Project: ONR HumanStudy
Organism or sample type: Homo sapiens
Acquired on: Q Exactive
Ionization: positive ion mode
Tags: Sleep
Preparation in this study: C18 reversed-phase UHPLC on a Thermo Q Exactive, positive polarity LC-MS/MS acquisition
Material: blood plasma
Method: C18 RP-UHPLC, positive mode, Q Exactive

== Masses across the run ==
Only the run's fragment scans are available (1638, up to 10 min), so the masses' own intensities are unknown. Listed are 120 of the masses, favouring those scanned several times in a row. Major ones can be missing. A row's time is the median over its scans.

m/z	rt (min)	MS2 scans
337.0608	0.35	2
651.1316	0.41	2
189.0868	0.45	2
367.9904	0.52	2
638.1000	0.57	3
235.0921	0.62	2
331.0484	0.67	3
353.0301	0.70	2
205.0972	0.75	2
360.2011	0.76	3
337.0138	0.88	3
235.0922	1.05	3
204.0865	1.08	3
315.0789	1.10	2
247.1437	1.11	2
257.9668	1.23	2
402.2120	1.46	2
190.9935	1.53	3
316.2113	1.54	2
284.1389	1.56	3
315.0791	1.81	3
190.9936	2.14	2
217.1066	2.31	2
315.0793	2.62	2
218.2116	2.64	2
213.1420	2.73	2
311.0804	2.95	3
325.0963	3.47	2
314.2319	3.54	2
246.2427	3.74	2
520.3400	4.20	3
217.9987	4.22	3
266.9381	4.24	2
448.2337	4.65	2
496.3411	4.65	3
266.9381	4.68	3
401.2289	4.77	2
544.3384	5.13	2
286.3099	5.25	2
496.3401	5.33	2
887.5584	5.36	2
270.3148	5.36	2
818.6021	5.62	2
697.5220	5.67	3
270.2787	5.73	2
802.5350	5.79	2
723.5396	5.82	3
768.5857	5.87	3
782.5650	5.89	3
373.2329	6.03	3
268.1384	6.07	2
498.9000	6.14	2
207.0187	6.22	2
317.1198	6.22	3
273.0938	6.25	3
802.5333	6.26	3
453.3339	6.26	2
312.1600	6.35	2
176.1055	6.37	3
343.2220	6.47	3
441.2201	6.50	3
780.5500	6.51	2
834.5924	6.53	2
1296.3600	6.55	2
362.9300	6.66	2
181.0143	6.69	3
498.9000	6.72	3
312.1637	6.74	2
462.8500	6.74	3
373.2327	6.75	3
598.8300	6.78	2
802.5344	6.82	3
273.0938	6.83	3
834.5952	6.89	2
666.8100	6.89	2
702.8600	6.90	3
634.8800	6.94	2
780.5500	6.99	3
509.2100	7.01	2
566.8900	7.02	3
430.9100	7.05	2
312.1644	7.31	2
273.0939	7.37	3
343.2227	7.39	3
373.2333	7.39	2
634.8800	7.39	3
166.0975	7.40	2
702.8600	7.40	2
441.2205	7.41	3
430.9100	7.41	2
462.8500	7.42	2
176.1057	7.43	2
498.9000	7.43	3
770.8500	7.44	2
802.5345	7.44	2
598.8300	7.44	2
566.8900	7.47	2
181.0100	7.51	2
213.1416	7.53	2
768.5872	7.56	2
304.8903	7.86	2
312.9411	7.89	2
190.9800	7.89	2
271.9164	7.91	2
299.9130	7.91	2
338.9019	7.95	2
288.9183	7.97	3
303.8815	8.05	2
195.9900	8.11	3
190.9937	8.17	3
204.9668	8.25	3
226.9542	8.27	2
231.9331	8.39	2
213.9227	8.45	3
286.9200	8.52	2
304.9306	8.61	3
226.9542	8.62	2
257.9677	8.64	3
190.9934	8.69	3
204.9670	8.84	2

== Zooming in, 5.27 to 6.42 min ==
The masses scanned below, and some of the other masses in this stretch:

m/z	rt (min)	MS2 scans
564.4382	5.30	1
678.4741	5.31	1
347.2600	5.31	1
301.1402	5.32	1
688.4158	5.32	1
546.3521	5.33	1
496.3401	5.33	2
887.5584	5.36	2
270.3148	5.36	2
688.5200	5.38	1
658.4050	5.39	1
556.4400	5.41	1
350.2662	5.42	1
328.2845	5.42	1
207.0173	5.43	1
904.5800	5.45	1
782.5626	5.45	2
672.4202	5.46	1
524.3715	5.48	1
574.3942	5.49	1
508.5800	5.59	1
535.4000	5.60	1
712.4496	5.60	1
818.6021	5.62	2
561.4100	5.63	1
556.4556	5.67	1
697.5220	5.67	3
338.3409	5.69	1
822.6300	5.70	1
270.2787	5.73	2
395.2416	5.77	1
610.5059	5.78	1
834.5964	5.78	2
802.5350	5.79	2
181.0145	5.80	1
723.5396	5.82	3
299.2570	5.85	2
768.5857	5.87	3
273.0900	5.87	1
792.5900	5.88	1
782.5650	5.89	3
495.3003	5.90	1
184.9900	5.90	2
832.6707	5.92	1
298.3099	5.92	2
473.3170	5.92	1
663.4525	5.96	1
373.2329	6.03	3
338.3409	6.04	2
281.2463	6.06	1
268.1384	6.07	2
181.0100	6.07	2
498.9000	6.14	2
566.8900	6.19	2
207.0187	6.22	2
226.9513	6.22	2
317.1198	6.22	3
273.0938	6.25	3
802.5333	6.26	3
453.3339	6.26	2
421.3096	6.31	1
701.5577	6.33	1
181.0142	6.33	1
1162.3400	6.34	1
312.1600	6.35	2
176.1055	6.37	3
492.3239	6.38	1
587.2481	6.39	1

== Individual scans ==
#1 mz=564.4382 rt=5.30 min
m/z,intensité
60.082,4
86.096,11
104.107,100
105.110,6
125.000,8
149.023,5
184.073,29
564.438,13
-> Ion C30H63NO6P+, likely [M+H]+ of C30H62NO6P; structure open.
Annotated peaks: 564.438 C30H63NO6P+ (precursor) | 184.073 C5H15NO4P+ | 149.023 C8H5O3+ | 125.000 C2H6O4P+ | 104.107 C5H14NO+ | 86.096 C5H12N+

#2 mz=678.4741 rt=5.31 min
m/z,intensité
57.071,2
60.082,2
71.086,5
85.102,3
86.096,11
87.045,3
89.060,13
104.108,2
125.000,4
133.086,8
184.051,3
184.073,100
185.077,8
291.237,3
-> Fragments with one fitting formula: 89.060 C4H9O2+, 86.096 C5H12N+.

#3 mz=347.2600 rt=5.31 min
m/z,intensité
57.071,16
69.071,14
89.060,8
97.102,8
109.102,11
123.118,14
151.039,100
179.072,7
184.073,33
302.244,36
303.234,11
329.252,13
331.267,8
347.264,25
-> Fragments with one fitting formula: 109.102 C8H13+, 97.102 C7H13+, 89.060 C4H9O2+, 69.071 C5H9+, 57.071 C4H9+.

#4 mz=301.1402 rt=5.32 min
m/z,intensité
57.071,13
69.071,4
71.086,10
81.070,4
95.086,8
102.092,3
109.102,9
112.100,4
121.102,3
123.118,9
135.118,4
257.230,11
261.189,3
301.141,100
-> Ion C16H22NaO4+, likely [M+Na]+ of C16H22O4; structure open. This scan alone may not settle the call.
Annotated peaks: 301.141 C16H22NaO4+ (precursor) | 135.118 C10H15+ | 121.102 C9H13+ | 109.102 C8H13+ | 95.086 C7H11+ | 81.070 C6H9+ | 71.086 C5H11+ | 69.071 C5H9+ | 57.071 C4H9+

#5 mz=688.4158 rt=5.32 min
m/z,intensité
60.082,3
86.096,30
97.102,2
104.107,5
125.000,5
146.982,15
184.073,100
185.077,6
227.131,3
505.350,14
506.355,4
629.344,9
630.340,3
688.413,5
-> Tentative composition C33H64NNaO10P+.
Annotated peaks: 688.413 C33H64NNaO10P+ (precursor) | 629.344 C30H55NaO10P+ (C3H9N lost) | 146.982 C2H5NaO4P+ | 104.107 C5H14NO+ | 86.096 C5H12N+

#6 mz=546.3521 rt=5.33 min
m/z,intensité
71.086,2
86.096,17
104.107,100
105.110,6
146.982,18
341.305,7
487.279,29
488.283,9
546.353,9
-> Ion C26H54NNaO7P+, likely [M+Na]+ of C26H54NO7P; structure open.
Annotated peaks: 546.353 C26H54NNaO7P+ (precursor) | 487.279 C23H45NaO7P+ (C3H9N lost) | 341.305 C21H41O3+ | 146.982 C2H5NaO4P+ | 104.107 C5H14NO+ | 86.096 C5H12N+

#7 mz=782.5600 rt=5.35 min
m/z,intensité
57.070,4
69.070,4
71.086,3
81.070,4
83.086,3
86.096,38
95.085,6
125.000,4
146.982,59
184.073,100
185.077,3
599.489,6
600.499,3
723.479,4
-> Composition C42H82NNaO8P+; not identified further.
Annotated peaks: 146.982 C2H5NaO4P+ | 95.085 C7H11+ | 86.096 C5H12N+

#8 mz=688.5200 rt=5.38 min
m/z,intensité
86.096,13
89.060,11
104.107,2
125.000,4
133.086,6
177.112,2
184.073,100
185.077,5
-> Fragments with one fitting formula: 89.060 C4H9O2+, 86.096 C5H12N+.

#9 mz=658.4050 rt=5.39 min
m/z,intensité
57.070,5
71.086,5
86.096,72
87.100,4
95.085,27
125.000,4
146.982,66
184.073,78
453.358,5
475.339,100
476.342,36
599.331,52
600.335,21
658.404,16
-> Losses from the precursor: C3H9N to 599.331. Fragments with one fitting formula: 95.085 C7H11+, 86.096 C5H12N+, 71.086 C5H11+.

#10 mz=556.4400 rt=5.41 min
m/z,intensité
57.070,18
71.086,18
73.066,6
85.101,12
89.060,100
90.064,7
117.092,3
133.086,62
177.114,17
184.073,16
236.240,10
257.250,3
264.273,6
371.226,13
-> Likely Octaethylene glycol monododecyl ether, CCCCCCCCCCCCOCCOCCOCCOCCOCCOCCOCCOCCO or a close isomer (C28H58O9, [M+NH4]+).
Annotated peaks: 371.226 C16H35O9+ | 133.086 C6H13O3+ | 89.060 C4H9O2+ | 85.101 C6H13+ | 73.066 C4H9O+ | 71.086 C5H11+ | 57.070 C4H9+

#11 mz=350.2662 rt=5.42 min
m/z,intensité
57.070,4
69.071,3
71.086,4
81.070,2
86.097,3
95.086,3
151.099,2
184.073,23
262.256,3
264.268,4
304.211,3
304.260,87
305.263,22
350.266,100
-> Ion C19H37NNaO3+, likely [M+Na]+ of C19H37NO3; structure open. Another ion of the same compound would help confirm this.
Annotated peaks: 350.266 C19H37NNaO3+ (precursor) | 304.260 C18H35NNaO+ (CH2O2 lost) | 264.268 C18H34N+ (CH3NaO3 lost) | 71.086 C5H11+ | 57.070 C4H9+

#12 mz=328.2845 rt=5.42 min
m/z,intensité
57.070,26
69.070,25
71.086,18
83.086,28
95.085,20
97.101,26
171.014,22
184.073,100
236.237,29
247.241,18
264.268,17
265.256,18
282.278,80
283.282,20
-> Losses from the precursor: CH2O2 to 282.278, CH2O2 + H2O to 264.268. Fragments with one fitting formula: 97.101 C7H13+, 95.085 C7H11+, 83.086 C6H11+, 71.086 C5H11+, 69.070 C5H9+, 57.070 C4H9+.

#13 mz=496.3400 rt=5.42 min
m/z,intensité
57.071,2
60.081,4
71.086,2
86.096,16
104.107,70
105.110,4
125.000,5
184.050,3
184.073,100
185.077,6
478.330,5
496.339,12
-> Lipid: LPC 16:0 (C24H50NO7P, [M+H]+).
Annotated peaks: 496.339 C24H51NO7P+ (precursor) | 478.330 C24H49NO6P+ (H2O lost) | 184.073 C5H15NO4P+ | 125.000 C2H6O4P+ | 104.107 C5H14NO+ | 86.096 C5H12N+ | 60.081 C3H10N+

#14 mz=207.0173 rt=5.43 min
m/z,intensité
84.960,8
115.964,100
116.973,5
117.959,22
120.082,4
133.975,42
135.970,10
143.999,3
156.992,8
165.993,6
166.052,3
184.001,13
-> Reads as inorganic or metal-containing ion.

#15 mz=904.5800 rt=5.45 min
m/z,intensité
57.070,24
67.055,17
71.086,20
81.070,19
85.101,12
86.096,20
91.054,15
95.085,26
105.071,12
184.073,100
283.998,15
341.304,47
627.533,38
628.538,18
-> Fragments with one fitting formula: 105.071 C8H9+, 95.085 C7H11+, 91.054 C7H7+, 86.096 C5H12N+, 85.101 C6H13+, 81.070 C6H9+, 71.086 C5H11+, 67.055 C5H7+, 57.070 C4H9+. Often a marker: 91.054 (benzyl or tropylium); isomers are possible.

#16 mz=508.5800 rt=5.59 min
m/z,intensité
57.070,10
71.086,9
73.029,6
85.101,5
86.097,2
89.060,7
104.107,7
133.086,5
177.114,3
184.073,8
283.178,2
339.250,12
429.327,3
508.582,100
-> Fragments with one fitting formula: 104.107 C5H14NO+, 89.060 C4H9O2+, 86.097 C5H12N+, 85.101 C6H13+, 73.029 C3H5O2+, 71.086 C5H11+, 57.070 C4H9+. Often a marker: 104.107 (choline), 89.060 (polyethylene glycol unit); isomers are possible.

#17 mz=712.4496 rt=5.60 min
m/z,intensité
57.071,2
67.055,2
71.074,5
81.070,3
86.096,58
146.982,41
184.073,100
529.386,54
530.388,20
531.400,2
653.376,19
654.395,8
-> Losses from the precursor: C3H9N to 653.376. Fragments with one fitting formula: 86.096 C5H12N+.

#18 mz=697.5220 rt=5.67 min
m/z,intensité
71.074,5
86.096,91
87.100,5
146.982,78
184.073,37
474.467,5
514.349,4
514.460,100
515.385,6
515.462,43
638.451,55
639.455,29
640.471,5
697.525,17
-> Lipid SM 32:1;O2 (C37H75N2O6P, [M+Na]+); chains and positions are not fixed.
Annotated peaks: 697.525 C37H75N2NaO6P+ (precursor) | 638.451 C34H66NNaO6P+ (C3H9N lost) | 146.982 C2H5NaO4P+ | 86.096 C5H12N+

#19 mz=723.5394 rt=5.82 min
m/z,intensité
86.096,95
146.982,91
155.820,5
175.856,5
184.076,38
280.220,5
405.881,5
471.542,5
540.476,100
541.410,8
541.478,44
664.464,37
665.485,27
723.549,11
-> Ion C39H77N2NaO6P+, likely [M+Na]+ of C39H77N2O6P; structure open. Likely class: Sphingolipids.
Annotated peaks: 723.549 C39H77N2NaO6P+ (precursor) | 665.485 C37H71NaO6P+ (C2H6N2 lost) | 664.464 C36H68NNaO6P+ (C3H9N lost) | 184.076 C12H10NO+ | 146.982 C2H5NaO4P+ | 86.096 C5H12N+

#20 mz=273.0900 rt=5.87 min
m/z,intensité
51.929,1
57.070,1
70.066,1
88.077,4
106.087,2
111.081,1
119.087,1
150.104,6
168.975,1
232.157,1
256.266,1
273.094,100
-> Candidate ion formulas, none certain: C11H17N2O4S+, score 0.26. Fragments with one fitting formula: 111.081 C7H11O+, 106.087 C4H12NO2+, 88.077 C4H10NO+, 70.066 C4H8N+, 57.070 C4H9+.

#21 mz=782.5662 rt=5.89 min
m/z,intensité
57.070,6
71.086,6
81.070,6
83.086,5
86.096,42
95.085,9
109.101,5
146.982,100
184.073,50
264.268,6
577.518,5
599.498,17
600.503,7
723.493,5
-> Tentative composition C42H82NNaO8P+. Likely class: Glycerophospholipids.
Annotated peaks: 723.493 C39H73NaO8P+ (C3H9N lost) | 146.982 C2H5NaO4P+ | 109.101 C8H13+ | 95.085 C7H11+ | 86.096 C5H12N+ | 83.086 C6H11+ | 81.070 C6H9+ | 71.086 C5H11+ | 57.070 C4H9+

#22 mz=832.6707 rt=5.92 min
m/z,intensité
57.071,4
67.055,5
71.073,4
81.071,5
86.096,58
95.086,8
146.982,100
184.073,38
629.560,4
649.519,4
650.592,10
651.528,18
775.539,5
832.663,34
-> Tentative composition C47H95NO8P+. This scan alone may not settle the call.
Annotated peaks: 651.528 C36H76O7P+ | 629.560 C38H78O4P+ | 184.073 C5H15NO4P+ | 95.086 C7H11+ | 86.096 C5H12N+ | 81.071 C6H9+ | 67.055 C5H7+ | 57.071 C4H9+

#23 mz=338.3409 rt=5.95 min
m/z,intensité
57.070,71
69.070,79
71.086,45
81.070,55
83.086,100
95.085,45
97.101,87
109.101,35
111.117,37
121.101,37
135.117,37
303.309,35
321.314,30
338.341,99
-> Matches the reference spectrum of FA 22:1 amide: C22H43NO, ion [M+H]+. The chain is known only by its carbons and double bonds.
Annotated peaks: 338.341 C22H44NO+ (precursor) | 321.314 C22H41O+ (NH3 lost) | 135.117 C10H15+ | 121.101 C9H13+ | 111.117 C8H15+ | 109.101 C8H13+ | 97.101 C7H13+ | 95.085 C7H11+ | 83.086 C6H11+ | 81.070 C6H9+ | 71.086 C5H11+ | 69.070 C5H9+ | 57.070 C4H9+

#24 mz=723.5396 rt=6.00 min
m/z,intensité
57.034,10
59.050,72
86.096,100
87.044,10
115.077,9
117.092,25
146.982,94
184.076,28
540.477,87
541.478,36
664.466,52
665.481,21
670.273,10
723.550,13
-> Ion C39H77N2NaO6P+, likely [M+Na]+ of C39H77N2O6P; structure open.
Annotated peaks: 664.466 C36H68NNaO6P+ (C3H9N lost) | 184.076 C12H10NO+ | 146.982 C2H5NaO4P+ | 117.092 C6H13O2+ | 115.077 C6H11O2+ | 87.044 C4H7O2+ | 86.096 C5H12N+ | 59.050 C3H7O+ | 57.034 C3H5O+

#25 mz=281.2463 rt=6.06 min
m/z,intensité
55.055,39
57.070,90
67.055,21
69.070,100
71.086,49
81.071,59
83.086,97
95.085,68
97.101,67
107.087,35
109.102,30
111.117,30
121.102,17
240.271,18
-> Composition C18H33O2+; not identified further.
Annotated peaks: 121.102 C9H13+ | 111.117 C8H15+ | 109.102 C8H13+ | 107.087 C8H11+ | 97.101 C7H13+ | 95.085 C7H11+ | 83.086 C6H11+ | 81.071 C6H9+ | 71.086 C5H11+ | 69.070 C5H9+ | 67.055 C5H7+ | 57.070 C4H9+ | 55.055 C4H7+

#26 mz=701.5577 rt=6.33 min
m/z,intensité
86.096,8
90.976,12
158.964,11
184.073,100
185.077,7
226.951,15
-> Lipid: SM 34:2;O2 (C39H77N2O6P, [M+H]+). Sum composition; the individual chains are not resolved.
Annotated peaks: 184.073 C5H15NO4P+ | 86.096 C5H12N+

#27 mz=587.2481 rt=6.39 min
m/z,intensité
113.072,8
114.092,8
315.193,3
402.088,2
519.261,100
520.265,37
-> Fragments with one fitting formula: 114.092 C6H12NO+, 113.072 C5H9N2O+.

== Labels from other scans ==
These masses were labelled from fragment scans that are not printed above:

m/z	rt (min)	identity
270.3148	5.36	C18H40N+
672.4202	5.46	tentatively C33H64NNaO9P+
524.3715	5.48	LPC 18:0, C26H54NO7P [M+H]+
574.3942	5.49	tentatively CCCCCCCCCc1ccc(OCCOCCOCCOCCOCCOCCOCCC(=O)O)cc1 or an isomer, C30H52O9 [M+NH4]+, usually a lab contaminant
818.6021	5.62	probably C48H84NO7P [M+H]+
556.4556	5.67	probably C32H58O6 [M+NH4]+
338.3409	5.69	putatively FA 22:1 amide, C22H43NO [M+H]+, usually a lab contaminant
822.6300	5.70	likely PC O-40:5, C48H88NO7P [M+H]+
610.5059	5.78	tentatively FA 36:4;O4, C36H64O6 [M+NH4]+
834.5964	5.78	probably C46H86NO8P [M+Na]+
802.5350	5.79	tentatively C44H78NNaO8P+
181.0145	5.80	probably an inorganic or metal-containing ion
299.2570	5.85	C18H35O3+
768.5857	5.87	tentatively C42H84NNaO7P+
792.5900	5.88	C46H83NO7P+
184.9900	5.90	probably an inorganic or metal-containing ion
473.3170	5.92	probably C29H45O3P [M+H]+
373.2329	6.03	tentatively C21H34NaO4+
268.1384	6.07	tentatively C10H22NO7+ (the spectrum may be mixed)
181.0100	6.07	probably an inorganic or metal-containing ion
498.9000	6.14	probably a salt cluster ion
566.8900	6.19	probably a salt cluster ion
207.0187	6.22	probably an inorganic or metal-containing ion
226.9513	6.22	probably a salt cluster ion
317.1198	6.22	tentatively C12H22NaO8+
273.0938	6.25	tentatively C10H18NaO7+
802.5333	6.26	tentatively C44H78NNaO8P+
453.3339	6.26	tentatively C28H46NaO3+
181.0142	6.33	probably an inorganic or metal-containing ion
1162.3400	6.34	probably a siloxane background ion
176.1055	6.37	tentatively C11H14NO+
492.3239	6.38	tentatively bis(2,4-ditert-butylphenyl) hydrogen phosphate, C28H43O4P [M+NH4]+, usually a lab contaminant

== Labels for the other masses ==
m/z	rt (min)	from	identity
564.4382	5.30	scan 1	probably C30H62NO6P [M+H]+
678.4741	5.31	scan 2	no label
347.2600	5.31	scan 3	no label
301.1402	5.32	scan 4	probably C16H22O4 [M+Na]+
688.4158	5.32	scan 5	tentatively C33H64NNaO10P+
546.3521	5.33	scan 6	probably C26H54NO7P [M+Na]+
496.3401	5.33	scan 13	LPC 16:0, C24H50NO7P [M+H]+
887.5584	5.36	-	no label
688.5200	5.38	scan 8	no label
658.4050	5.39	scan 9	no label
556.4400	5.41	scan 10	likely Octaethylene glycol monododecyl ether or an isomer, C28H58O9 [M+NH4]+, usually a lab contaminant
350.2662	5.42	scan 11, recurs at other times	probably C19H37NO3 [M+Na]+ (perhaps background, or a peak's tail)
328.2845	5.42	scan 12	no label
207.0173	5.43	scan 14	probably an inorganic or metal-containing ion
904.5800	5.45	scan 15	no label
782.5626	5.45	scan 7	C42H82NNaO8P+
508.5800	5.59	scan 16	no label
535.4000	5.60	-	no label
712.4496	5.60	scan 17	no label
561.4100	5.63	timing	probably [M+Na]+ of the molecule that gives 556.4556 (C32H58O6)
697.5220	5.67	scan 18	SM 32:1;O2, C37H75N2O6P [M+Na]+
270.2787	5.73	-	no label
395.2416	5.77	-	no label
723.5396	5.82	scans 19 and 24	probably C39H77N2O6P [M+Na]+
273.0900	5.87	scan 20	no label
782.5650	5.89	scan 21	tentatively C42H82NNaO8P+
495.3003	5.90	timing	probably [M+Na]+ of the molecule that gives 473.3170 (C29H45O3P)
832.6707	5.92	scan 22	tentatively C47H95NO8P+
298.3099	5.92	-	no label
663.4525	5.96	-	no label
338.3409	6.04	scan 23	putatively FA 22:1 amide, C22H43NO [M+H]+, usually a lab contaminant
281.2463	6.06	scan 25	C18H33O2+
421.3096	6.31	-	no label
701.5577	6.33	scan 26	SM 34:2;O2, C39H77N2O6P [M+H]+
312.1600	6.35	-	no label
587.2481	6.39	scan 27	no label

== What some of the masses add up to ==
- At 5.67 min, 2 masses probably come from one molecule, C32H58O6: 556.4556 [M+NH4]+ and 561.4100 [M+Na]+.
- At 5.92 min, 2 masses probably come from one molecule, C29H45O3P: 473.3170 [M+H]+ and 495.3003 [M+Na]+.